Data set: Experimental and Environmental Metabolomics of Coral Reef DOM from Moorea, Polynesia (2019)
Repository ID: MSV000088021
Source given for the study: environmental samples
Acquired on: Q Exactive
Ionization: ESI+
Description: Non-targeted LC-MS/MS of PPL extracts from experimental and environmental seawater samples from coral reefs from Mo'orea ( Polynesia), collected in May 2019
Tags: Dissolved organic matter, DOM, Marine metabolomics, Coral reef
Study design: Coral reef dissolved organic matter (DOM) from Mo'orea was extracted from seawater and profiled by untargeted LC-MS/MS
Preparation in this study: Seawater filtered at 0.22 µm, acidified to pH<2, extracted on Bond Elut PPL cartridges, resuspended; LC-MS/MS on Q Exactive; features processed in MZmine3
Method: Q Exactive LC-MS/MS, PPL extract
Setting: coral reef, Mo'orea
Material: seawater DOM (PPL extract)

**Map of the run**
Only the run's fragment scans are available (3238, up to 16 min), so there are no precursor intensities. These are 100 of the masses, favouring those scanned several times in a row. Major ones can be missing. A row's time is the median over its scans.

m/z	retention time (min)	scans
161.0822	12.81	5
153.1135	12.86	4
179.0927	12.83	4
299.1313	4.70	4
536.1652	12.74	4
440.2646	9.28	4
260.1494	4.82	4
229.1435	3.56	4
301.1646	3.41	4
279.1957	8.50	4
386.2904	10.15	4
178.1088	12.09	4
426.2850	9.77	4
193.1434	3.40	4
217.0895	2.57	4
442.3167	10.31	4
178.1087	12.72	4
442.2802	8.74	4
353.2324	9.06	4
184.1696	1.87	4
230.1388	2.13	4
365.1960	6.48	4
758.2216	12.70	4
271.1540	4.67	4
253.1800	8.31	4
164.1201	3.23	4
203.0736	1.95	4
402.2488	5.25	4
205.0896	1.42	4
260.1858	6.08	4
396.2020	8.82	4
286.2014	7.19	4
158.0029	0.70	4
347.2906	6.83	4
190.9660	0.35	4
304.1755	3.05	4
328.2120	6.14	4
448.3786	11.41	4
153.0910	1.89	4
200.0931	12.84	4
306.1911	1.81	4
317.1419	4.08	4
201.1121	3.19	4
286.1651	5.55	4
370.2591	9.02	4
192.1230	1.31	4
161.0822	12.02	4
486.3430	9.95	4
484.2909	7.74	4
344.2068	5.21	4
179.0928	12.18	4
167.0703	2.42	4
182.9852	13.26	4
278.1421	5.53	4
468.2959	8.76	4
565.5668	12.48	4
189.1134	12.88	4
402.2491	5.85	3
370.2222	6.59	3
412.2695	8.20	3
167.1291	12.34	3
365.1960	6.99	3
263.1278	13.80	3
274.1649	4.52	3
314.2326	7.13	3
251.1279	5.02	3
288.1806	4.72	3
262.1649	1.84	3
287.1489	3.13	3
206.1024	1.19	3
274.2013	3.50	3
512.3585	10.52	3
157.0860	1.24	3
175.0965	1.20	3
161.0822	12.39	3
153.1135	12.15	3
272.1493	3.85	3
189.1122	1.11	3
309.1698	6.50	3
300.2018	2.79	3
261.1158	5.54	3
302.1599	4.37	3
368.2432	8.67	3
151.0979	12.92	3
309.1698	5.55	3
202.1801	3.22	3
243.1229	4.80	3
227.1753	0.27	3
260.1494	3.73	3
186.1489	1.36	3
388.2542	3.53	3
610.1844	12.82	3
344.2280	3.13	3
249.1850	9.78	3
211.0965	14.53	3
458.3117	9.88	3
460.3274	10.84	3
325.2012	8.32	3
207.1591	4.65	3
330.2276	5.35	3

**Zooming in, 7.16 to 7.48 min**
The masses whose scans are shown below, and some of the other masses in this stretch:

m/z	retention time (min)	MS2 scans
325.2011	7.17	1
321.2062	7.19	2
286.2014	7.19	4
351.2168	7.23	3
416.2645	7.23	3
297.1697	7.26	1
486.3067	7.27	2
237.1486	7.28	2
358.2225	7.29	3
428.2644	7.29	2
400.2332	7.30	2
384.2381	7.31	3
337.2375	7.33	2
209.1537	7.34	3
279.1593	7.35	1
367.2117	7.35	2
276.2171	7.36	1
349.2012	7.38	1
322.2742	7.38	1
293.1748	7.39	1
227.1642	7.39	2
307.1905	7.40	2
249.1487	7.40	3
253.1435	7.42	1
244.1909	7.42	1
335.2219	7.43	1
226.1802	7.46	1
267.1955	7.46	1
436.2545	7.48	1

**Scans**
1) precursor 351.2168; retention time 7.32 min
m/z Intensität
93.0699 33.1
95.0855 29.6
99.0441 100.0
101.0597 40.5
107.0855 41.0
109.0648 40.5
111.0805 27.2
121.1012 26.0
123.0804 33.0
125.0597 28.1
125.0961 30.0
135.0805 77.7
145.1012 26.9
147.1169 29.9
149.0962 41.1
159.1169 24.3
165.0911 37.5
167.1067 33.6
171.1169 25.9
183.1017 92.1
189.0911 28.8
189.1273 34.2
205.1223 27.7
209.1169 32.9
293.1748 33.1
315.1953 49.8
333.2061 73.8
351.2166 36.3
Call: Ion formula C20H31O5+; adduct and structure open.
Assigned peaks:
- 351.2166 C20H31O5+ (precursor)
- 333.2061 C20H29O4+
- 315.1953 C20H27O3+
- 293.1748 C17H25O4+
- 209.1169 C12H17O3+
- 205.1223 C13H17O2+
- 189.1273 C13H17O+
- 189.0911 C12H13O2+
- 183.1017 C10H15O3+
- 171.1169 C13H15+
- 159.1169 C12H15+
- 111.0805 C7H11O+
- 109.0648 C7H9O+
- 107.0855 C8H11+
- 101.0597 C5H9O2+
- 99.0441 C5H7O2+
- 95.0855 C7H11+
- 93.0699 C7H9+

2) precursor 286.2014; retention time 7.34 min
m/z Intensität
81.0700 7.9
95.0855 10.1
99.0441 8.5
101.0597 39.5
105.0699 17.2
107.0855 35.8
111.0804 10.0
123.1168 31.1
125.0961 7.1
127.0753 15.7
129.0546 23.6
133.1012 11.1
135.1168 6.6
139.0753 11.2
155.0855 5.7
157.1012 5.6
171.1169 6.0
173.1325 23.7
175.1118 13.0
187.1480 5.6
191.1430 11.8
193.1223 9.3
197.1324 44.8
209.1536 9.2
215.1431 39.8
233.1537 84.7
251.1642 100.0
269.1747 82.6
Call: Likely formula C15H24O4 ([M+NH4]+, ion C15H28NO4+).
Assigned peaks:
- 269.1747 C15H25O4+
- 251.1642 C15H23O3+
- 233.1537 C15H21O2+
- 215.1431 C15H19O+
- 209.1536 C13H21O2+
- 197.1324 C15H17+
- 193.1223 C12H17O2+
- 191.1430 C13H19O+
- 187.1480 C14H19+
- 175.1118 C12H15O+
- 173.1325 C13H17+
- 171.1169 C13H15+
- 157.1012 C12H13+
- 155.0855 C12H11+
- 139.0753 C8H11O2+
- 135.1168 C10H15+
- 129.0546 C6H9O3+
- 123.1168 C9H15+
- 111.0804 C7H11O+
- 107.0855 C8H11+
- 105.0699 C8H9+
- 101.0597 C5H9O2+
- 99.0441 C5H7O2+
- 95.0855 C7H11+
- 81.0700 C6H9+

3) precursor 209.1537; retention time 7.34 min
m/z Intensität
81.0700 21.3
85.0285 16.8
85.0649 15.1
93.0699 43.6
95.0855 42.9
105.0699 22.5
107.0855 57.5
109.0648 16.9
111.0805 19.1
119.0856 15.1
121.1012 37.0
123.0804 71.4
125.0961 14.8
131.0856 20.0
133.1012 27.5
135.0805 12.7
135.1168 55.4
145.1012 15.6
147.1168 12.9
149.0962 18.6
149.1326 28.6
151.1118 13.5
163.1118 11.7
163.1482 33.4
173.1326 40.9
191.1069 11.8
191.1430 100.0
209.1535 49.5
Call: Ion formula C13H21O2+; adduct and structure open.
Assigned peaks:
- 209.1535 C13H21O2+ (precursor)
- 191.1430 C13H19O+
- 173.1326 C13H17+
- 163.1482 C12H19+
- 163.1118 C11H15O+
- 149.1326 C11H17+
- 135.1168 C10H15+
- 119.0856 C9H11+
- 111.0805 C7H11O+
- 109.0648 C7H9O+
- 107.0855 C8H11+
- 105.0699 C8H9+
- 95.0855 C7H11+
- 93.0699 C7H9+
- 85.0649 C5H9O+
- 85.0285 C4H5O2+
- 81.0700 C6H9+

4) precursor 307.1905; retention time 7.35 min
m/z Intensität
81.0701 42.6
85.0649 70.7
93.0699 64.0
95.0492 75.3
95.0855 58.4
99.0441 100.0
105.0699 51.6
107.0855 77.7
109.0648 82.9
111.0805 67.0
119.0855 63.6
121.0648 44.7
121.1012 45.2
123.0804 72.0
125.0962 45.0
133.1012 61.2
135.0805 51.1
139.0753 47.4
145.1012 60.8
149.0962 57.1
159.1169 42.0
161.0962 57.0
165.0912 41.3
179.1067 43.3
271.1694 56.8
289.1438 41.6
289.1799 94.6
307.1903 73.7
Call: Ion formula C18H27O4+; adduct and structure open.
Assigned peaks:
- 307.1903 C18H27O4+ (precursor)
- 289.1799 C18H25O3+
- 271.1694 C18H23O2+
- 179.1067 C11H15O2+
- 161.0962 C11H13O+
- 159.1169 C12H15+
- 139.0753 C8H11O2+
- 119.0855 C9H11+
- 111.0805 C7H11O+
- 109.0648 C7H9O+
- 107.0855 C8H11+
- 105.0699 C8H9+
- 99.0441 C5H7O2+
- 95.0855 C7H11+
- 95.0492 C6H7O+
- 93.0699 C7H9+
- 85.0649 C5H9O+
- 81.0701 C6H9+

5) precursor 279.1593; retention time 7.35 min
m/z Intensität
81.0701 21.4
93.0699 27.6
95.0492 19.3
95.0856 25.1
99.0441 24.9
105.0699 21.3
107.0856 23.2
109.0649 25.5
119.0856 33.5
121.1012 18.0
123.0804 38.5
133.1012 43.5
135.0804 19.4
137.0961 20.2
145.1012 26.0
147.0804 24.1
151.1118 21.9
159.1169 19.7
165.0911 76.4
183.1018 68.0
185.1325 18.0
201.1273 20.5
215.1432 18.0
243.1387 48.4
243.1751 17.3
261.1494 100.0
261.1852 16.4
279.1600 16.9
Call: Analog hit: Rupestonic acid | C=C(C(=O)O)C1CCC(C)C2CC(=O)C(C)=C2C1 | [M+H]+ | delta +30.0106 | +CH2O. 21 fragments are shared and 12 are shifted. Ion C16H23O4+, neutral C16H22O4. The link is tentative.
Assigned peaks:
- 279.1600 C16H23O4+ (precursor)
- 261.1494 C16H21O3+
- 243.1387 C16H19O2+
- 215.1432 C15H19O+
- 201.1273 C14H17O+
- 185.1325 C14H17+
- 183.1018 C10H15O3+
- 159.1169 C12H15+
- 147.0804 C10H11O+
- 119.0856 C9H11+
- 109.0649 C7H9O+
- 107.0856 C8H11+
- 105.0699 C8H9+
- 99.0441 C5H7O2+
- 95.0856 C7H11+
- 95.0492 C6H7O+
- 93.0699 C7H9+
- 81.0701 C6H9+

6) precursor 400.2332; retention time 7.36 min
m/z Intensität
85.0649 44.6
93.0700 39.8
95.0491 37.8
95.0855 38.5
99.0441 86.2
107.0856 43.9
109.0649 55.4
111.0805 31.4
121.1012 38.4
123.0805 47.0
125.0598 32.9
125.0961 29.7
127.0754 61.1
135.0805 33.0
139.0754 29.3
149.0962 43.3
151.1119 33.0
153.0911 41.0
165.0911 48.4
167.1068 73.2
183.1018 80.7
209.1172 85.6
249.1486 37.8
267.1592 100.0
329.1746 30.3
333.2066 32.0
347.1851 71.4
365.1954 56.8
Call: Likely formula C20H30O7 ([M+NH4]+, ion C20H34NO7+).
Assigned peaks:
- 365.1954 C20H29O6+
- 347.1851 C20H27O5+
- 329.1746 C20H25O4+
- 267.1592 C15H23O4+
- 249.1486 C15H21O3+
- 209.1172 C12H17O3+
- 183.1018 C10H15O3+
- 139.0754 C8H11O2+
- 111.0805 C7H11O+
- 109.0649 C7H9O+
- 107.0856 C8H11+
- 99.0441 C5H7O2+
- 95.0855 C7H11+
- 95.0491 C6H7O+
- 93.0700 C7H9+
- 85.0649 C5H9O+

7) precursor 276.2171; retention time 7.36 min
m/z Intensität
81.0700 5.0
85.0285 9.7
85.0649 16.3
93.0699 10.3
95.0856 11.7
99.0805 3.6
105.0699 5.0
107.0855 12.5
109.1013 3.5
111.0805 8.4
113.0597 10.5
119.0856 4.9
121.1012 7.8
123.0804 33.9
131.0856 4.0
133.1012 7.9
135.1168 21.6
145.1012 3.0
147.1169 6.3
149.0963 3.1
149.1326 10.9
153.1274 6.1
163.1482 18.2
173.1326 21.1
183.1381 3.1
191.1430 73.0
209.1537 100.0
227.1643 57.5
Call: Likely formula C14H26O4 ([M+NH4]+, ion C14H30NO4+).
Assigned peaks:
- 227.1643 C13H23O3+
- 209.1537 C13H21O2+
- 191.1430 C13H19O+
- 173.1326 C13H17+
- 163.1482 C12H19+
- 149.1326 C11H17+
- 135.1168 C10H15+
- 119.0856 C9H11+
- 113.0597 C6H9O2+
- 111.0805 C7H11O+
- 107.0855 C8H11+
- 105.0699 C8H9+
- 95.0856 C7H11+
- 93.0699 C7H9+
- 85.0649 C5H9O+
- 85.0285 C4H5O2+
- 81.0700 C6H9+

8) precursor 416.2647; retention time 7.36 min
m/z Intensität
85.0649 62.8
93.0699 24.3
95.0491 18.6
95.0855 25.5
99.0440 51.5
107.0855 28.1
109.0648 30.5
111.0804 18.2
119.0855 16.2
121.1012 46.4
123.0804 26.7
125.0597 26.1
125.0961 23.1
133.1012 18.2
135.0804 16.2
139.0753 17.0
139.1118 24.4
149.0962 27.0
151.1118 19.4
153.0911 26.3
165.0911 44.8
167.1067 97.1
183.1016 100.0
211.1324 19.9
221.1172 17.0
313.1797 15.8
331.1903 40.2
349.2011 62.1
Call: Likely formula C21H34O7 ([M+NH4]+, ion C21H38NO7+).
Assigned peaks:
- 349.2011 C20H29O5+
- 331.1903 C20H27O4+
- 313.1797 C20H25O3+
- 221.1172 C13H17O3+
- 211.1324 C12H19O3+
- 183.1016 C10H15O3+
- 139.1118 C9H15O+
- 139.0753 C8H11O2+
- 119.0855 C9H11+
- 111.0804 C7H11O+
- 109.0648 C7H9O+
- 107.0855 C8H11+
- 99.0440 C5H7O2+
- 95.0855 C7H11+
- 95.0491 C6H7O+
- 93.0699 C7H9+
- 85.0649 C5H9O+

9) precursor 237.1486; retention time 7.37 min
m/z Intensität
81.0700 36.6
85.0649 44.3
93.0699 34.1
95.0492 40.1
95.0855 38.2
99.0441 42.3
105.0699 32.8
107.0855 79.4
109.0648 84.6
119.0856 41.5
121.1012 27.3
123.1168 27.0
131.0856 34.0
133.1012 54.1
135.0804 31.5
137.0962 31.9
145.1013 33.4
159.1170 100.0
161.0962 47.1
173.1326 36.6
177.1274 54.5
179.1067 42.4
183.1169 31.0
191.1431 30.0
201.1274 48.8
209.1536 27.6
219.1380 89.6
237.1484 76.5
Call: Ion formula C14H21O3+; adduct and structure open.
Assigned peaks:
- 237.1484 C14H21O3+ (precursor)
- 219.1380 C14H19O2+
- 209.1536 C13H21O2+
- 201.1274 C14H17O+
- 191.1431 C13H19O+
- 183.1169 C14H15+
- 179.1067 C11H15O2+
- 177.1274 C12H17O+
- 173.1326 C13H17+
- 161.0962 C11H13O+
- 159.1170 C12H15+
- 123.1168 C9H15+
- 119.0856 C9H11+
- 109.0648 C7H9O+
- 107.0855 C8H11+
- 105.0699 C8H9+
- 99.0441 C5H7O2+
- 95.0855 C7H11+
- 95.0492 C6H7O+
- 93.0699 C7H9+
- 85.0649 C5H9O+
- 81.0700 C6H9+

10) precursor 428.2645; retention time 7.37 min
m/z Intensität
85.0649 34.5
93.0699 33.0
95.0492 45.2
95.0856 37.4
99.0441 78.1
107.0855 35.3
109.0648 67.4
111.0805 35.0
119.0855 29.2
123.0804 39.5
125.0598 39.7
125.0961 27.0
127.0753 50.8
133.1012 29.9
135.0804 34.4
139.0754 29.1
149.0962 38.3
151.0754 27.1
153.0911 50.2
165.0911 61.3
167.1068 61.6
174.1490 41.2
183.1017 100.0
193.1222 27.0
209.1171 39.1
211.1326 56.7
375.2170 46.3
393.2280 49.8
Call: Ion formula C22H38NO7+; adduct and structure open.
Assigned peaks:
- 393.2280 C22H33O6+
- 375.2170 C22H31O5+
- 211.1326 C12H19O3+
- 209.1171 C12H17O3+
- 193.1222 C12H17O2+
- 183.1017 C10H15O3+
- 174.1490 C9H20NO2+
- 151.0754 C9H11O2+
- 139.0754 C8H11O2+
- 119.0855 C9H11+
- 111.0805 C7H11O+
- 109.0648 C7H9O+
- 107.0855 C8H11+
- 99.0441 C5H7O2+
- 95.0856 C7H11+
- 95.0492 C6H7O+
- 93.0699 C7H9+
- 85.0649 C5H9O+

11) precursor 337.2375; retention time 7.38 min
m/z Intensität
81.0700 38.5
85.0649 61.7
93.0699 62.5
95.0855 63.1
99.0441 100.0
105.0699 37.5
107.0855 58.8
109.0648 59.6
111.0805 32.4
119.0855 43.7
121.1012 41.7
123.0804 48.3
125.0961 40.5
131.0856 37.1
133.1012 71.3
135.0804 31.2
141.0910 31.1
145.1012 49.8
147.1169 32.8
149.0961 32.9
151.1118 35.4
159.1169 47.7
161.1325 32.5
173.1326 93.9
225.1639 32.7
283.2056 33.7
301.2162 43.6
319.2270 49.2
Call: Ion formula C20H33O4+; adduct and structure open.
Assigned peaks:
- 319.2270 C20H31O3+
- 301.2162 C20H29O2+
- 283.2056 C20H27O+
- 225.1639 C17H21+
- 173.1326 C13H17+
- 161.1325 C12H17+
- 159.1169 C12H15+
- 141.0910 C8H13O2+
- 119.0855 C9H11+
- 111.0805 C7H11O+
- 109.0648 C7H9O+
- 107.0855 C8H11+
- 105.0699 C8H9+
- 99.0441 C5H7O2+
- 95.0855 C7H11+
- 93.0699 C7H9+
- 85.0649 C5H9O+
- 81.0700 C6H9+

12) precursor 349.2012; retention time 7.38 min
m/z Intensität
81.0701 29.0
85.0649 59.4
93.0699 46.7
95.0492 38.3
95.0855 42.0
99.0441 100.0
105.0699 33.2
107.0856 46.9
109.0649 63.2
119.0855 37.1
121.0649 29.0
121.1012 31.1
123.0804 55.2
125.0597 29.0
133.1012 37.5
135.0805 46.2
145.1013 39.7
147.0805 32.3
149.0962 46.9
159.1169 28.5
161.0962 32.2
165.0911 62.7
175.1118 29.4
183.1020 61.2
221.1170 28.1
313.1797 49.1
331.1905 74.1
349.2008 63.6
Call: Ion formula C20H29O5+; adduct and structure open.
Assigned peaks:
- 349.2008 C20H29O5+ (precursor)
- 331.1905 C20H27O4+
- 313.1797 C20H25O3+
- 221.1170 C13H17O3+
- 183.1020 C10H15O3+
- 175.1118 C12H15O+
- 161.0962 C11H13O+
- 159.1169 C12H15+
- 147.0805 C10H11O+
- 119.0855 C9H11+
- 109.0649 C7H9O+
- 107.0856 C8H11+
- 105.0699 C8H9+
- 99.0441 C5H7O2+
- 95.0855 C7H11+
- 95.0492 C6H7O+
- 93.0699 C7H9+
- 85.0649 C5H9O+
- 81.0701 C6H9+

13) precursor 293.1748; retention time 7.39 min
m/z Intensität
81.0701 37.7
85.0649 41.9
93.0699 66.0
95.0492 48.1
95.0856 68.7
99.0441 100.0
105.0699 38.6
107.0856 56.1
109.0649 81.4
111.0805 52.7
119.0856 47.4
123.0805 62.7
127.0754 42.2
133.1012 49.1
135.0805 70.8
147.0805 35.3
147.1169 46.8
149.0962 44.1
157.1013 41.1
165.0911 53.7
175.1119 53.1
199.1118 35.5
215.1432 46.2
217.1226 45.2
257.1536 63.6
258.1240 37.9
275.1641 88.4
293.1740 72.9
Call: Ion formula C17H25O4+; adduct and structure open.
Assigned peaks:
- 293.1740 C17H25O4+ (precursor)
- 275.1641 C17H23O3+
- 257.1536 C17H21O2+
- 217.1226 C14H17O2+
- 215.1432 C15H19O+
- 199.1118 C14H15O+
- 175.1119 C12H15O+
- 157.1013 C12H13+
- 147.0805 C10H11O+
- 119.0856 C9H11+
- 111.0805 C7H11O+
- 109.0649 C7H9O+
- 107.0856 C8H11+
- 105.0699 C8H9+
- 99.0441 C5H7O2+
- 95.0856 C7H11+
- 95.0492 C6H7O+
- 93.0699 C7H9+
- 85.0649 C5H9O+
- 81.0701 C6H9+

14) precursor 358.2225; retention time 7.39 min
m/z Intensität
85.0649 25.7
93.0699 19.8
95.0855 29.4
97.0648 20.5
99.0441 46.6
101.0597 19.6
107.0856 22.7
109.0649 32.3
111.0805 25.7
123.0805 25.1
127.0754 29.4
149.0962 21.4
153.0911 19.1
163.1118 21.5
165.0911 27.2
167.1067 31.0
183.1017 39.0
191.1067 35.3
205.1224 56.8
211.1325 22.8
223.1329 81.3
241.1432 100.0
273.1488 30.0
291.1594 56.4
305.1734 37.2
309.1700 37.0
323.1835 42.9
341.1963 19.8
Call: Likely formula C18H28O6 ([M+NH4]+, ion C18H32NO6+).
Assigned peaks:
- 341.1963 C18H29O6+
- 309.1700 C17H25O5+
- 291.1594 C17H23O4+
- 273.1488 C17H21O3+
- 241.1432 C13H21O4+
- 223.1329 C13H19O3+
- 211.1325 C12H19O3+
- 191.1067 C12H15O2+
- 183.1017 C10H15O3+
- 163.1118 C11H15O+
- 111.0805 C7H11O+
- 109.0649 C7H9O+
- 107.0856 C8H11+
- 101.0597 C5H9O2+
- 99.0441 C5H7O2+
- 97.0648 C6H9O+
- 95.0855 C7H11+
- 93.0699 C7H9+
- 85.0649 C5H9O+

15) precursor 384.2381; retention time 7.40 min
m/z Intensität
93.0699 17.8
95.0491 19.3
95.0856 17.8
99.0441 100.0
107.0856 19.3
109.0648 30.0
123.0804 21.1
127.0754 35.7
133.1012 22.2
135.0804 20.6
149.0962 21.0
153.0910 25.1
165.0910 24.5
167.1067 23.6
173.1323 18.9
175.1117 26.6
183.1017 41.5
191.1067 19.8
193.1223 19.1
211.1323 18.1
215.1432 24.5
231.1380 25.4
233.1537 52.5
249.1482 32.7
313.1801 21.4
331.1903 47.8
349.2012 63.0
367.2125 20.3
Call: Likely formula C20H30O6 ([M+NH4]+, ion C20H34NO6+).
Assigned peaks:
- 367.2125 C20H31O6+
- 349.2012 C20H29O5+
- 331.1903 C20H27O4+
- 313.1801 C20H25O3+
- 249.1482 C15H21O3+
- 233.1537 C15H21O2+
- 211.1323 C12H19O3+
- 193.1223 C12H17O2+
- 191.1067 C12H15O2+
- 183.1017 C10H15O3+
- 175.1117 C12H15O+
- 173.1323 C13H17+
- 109.0648 C7H9O+
- 107.0856 C8H11+
- 99.0441 C5H7O2+
- 95.0856 C7H11+
- 95.0491 C6H7O+
- 93.0699 C7H9+

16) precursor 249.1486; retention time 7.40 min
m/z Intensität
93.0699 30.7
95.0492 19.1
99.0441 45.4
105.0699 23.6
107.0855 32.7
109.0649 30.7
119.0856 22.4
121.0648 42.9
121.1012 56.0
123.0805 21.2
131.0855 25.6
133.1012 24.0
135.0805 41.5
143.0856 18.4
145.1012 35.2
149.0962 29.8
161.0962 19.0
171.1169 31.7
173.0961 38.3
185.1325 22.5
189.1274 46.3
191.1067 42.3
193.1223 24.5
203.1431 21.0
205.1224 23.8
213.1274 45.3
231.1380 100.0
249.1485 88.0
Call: Ion formula C15H21O3+; adduct and structure open.
Assigned peaks:
- 249.1485 C15H21O3+ (precursor)
- 231.1380 C15H19O2+
- 213.1274 C15H17O+
- 205.1224 C13H17O2+
- 203.1431 C14H19O+
- 193.1223 C12H17O2+
- 191.1067 C12H15O2+
- 189.1274 C13H17O+
- 185.1325 C14H17+
- 173.0961 C12H13O+
- 171.1169 C13H15+
- 161.0962 C11H13O+
- 143.0856 C11H11+
- 119.0856 C9H11+
- 109.0649 C7H9O+
- 107.0855 C8H11+
- 105.0699 C8H9+
- 99.0441 C5H7O2+
- 95.0492 C6H7O+
- 93.0699 C7H9+

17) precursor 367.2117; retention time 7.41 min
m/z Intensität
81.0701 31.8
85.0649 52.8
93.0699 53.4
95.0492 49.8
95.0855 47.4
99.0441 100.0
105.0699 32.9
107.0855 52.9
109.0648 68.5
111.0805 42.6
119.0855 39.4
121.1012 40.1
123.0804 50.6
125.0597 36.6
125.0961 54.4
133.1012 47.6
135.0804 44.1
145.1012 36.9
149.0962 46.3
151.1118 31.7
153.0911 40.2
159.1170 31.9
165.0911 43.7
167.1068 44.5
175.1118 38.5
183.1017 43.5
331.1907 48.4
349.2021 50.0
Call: Ion formula probably C20H31O6+.
Assigned peaks:
- 349.2021 C20H29O5+
- 331.1907 C20H27O4+
- 183.1017 C10H15O3+
- 175.1118 C12H15O+
- 159.1170 C12H15+
- 119.0855 C9H11+
- 111.0805 C7H11O+
- 109.0648 C7H9O+
- 107.0855 C8H11+
- 105.0699 C8H9+
- 99.0441 C5H7O2+
- 95.0855 C7H11+
- 95.0492 C6H7O+
- 93.0699 C7H9+
- 85.0649 C5H9O+
- 81.0701 C6H9+

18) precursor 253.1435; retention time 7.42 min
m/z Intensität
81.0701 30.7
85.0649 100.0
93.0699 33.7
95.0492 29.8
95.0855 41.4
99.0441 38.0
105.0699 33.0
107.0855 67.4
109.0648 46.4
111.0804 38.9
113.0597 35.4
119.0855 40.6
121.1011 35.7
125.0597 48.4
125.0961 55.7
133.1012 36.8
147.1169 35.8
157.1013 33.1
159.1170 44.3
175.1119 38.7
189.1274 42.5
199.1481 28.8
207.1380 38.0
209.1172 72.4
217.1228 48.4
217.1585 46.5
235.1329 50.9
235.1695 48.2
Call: Ion formula C14H21O4+; adduct and structure open.
Assigned peaks:
- 235.1329 C14H19O3+
- 217.1228 C14H17O2+
- 209.1172 C12H17O3+
- 207.1380 C13H19O2+
- 189.1274 C13H17O+
- 175.1119 C12H15O+
- 159.1170 C12H15+
- 157.1013 C12H13+
- 119.0855 C9H11+
- 113.0597 C6H9O2+
- 111.0804 C7H11O+
- 109.0648 C7H9O+
- 107.0855 C8H11+
- 105.0699 C8H9+
- 99.0441 C5H7O2+
- 95.0855 C7H11+
- 95.0492 C6H7O+
- 93.0699 C7H9+
- 85.0649 C5H9O+
- 81.0701 C6H9+

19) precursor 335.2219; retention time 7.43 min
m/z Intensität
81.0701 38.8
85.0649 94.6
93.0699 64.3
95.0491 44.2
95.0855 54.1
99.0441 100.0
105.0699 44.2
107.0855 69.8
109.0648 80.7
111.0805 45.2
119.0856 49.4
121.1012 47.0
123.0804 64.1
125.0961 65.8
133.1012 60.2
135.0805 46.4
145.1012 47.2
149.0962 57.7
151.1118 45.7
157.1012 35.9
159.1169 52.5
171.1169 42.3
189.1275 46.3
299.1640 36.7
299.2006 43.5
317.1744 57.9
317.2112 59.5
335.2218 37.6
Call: Ion formula C20H31O4+; adduct and structure open.
Assigned peaks:
- 335.2218 C20H31O4+ (precursor)
- 317.2112 C20H29O3+
- 299.2006 C20H27O2+
- 189.1275 C13H17O+
- 171.1169 C13H15+
- 159.1169 C12H15+
- 157.1012 C12H13+
- 119.0856 C9H11+
- 111.0805 C7H11O+
- 109.0648 C7H9O+
- 107.0855 C8H11+
- 105.0699 C8H9+
- 99.0441 C5H7O2+
- 95.0855 C7H11+
- 95.0491 C6H7O+
- 93.0699 C7H9+
- 85.0649 C5H9O+
- 81.0701 C6H9+

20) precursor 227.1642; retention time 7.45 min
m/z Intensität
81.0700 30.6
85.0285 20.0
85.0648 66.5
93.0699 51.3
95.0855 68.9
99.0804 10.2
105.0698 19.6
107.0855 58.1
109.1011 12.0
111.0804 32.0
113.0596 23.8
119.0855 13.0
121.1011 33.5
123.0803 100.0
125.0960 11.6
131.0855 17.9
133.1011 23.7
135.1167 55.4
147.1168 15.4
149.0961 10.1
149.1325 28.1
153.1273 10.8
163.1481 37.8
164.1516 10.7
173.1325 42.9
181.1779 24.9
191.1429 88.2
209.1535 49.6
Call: Ion formula C13H23O3+; adduct and structure open.
Assigned peaks:
- 209.1535 C13H21O2+
- 191.1429 C13H19O+
- 173.1325 C13H17+
- 163.1481 C12H19+
- 153.1273 C10H17O+
- 149.1325 C11H17+
- 135.1167 C10H15+
- 119.0855 C9H11+
- 113.0596 C6H9O2+
- 111.0804 C7H11O+
- 109.1011 C8H13+
- 107.0855 C8H11+
- 105.0698 C8H9+
- 99.0804 C6H11O+
- 95.0855 C7H11+
- 93.0699 C7H9+
- 85.0648 C5H9O+
- 85.0285 C4H5O2+
- 81.0700 C6H9+

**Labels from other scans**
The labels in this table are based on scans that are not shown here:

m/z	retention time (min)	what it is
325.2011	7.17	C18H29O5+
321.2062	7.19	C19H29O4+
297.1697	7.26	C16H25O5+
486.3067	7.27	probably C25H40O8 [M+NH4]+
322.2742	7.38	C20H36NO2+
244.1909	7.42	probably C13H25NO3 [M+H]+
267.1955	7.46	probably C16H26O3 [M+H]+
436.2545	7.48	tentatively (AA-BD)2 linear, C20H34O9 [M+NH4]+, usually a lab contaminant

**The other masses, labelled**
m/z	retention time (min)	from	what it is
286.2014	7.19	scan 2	probably C15H24O4 [M+NH4]+
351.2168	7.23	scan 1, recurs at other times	C20H31O5+ (perhaps background, or a peak's tail)
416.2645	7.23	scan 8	probably C21H34O7 [M+NH4]+
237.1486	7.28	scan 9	C14H21O3+
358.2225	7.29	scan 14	probably C18H28O6 [M+NH4]+
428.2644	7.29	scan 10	C22H38NO7+
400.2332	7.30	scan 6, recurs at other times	probably C20H30O7 [M+NH4]+ (perhaps background, or a peak's tail)
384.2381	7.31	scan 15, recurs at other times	probably C20H30O6 [M+NH4]+ (perhaps background, or a peak's tail)
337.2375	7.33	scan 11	C20H33O4+
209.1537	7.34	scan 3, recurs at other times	C13H21O2+ (perhaps background, or a peak's tail)
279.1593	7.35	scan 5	probably C16H22O4 [M+H]+
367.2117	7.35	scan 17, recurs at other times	tentatively C20H31O6+ (perhaps background, or a peak's tail)
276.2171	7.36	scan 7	probably C14H26O4 [M+NH4]+
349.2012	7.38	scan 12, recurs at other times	C20H29O5+ (perhaps background, or a peak's tail)
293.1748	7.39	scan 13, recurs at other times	C17H25O4+ (perhaps background, or a peak's tail)
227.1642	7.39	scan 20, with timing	probably [M+H-NH3]+ of the molecule that gives 244.1909 (C13H25NO3)
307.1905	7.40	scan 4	C18H27O4+
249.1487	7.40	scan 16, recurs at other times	C15H21O3+ (perhaps background, or a peak's tail)
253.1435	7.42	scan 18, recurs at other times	C14H21O4+ (perhaps background, or a peak's tail)
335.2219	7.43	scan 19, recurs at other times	C20H31O4+ (perhaps background, or a peak's tail)
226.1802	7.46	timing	probably [M+H-H2O]+ of the molecule that gives 244.1909 (C13H25NO3)

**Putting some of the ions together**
- At 7.42 min, 3 masses probably come from one molecule, C13H25NO3: 244.1909 [M+H]+, 226.1802 [M+H-H2O]+ and 227.1642 [M+H-NH3]+.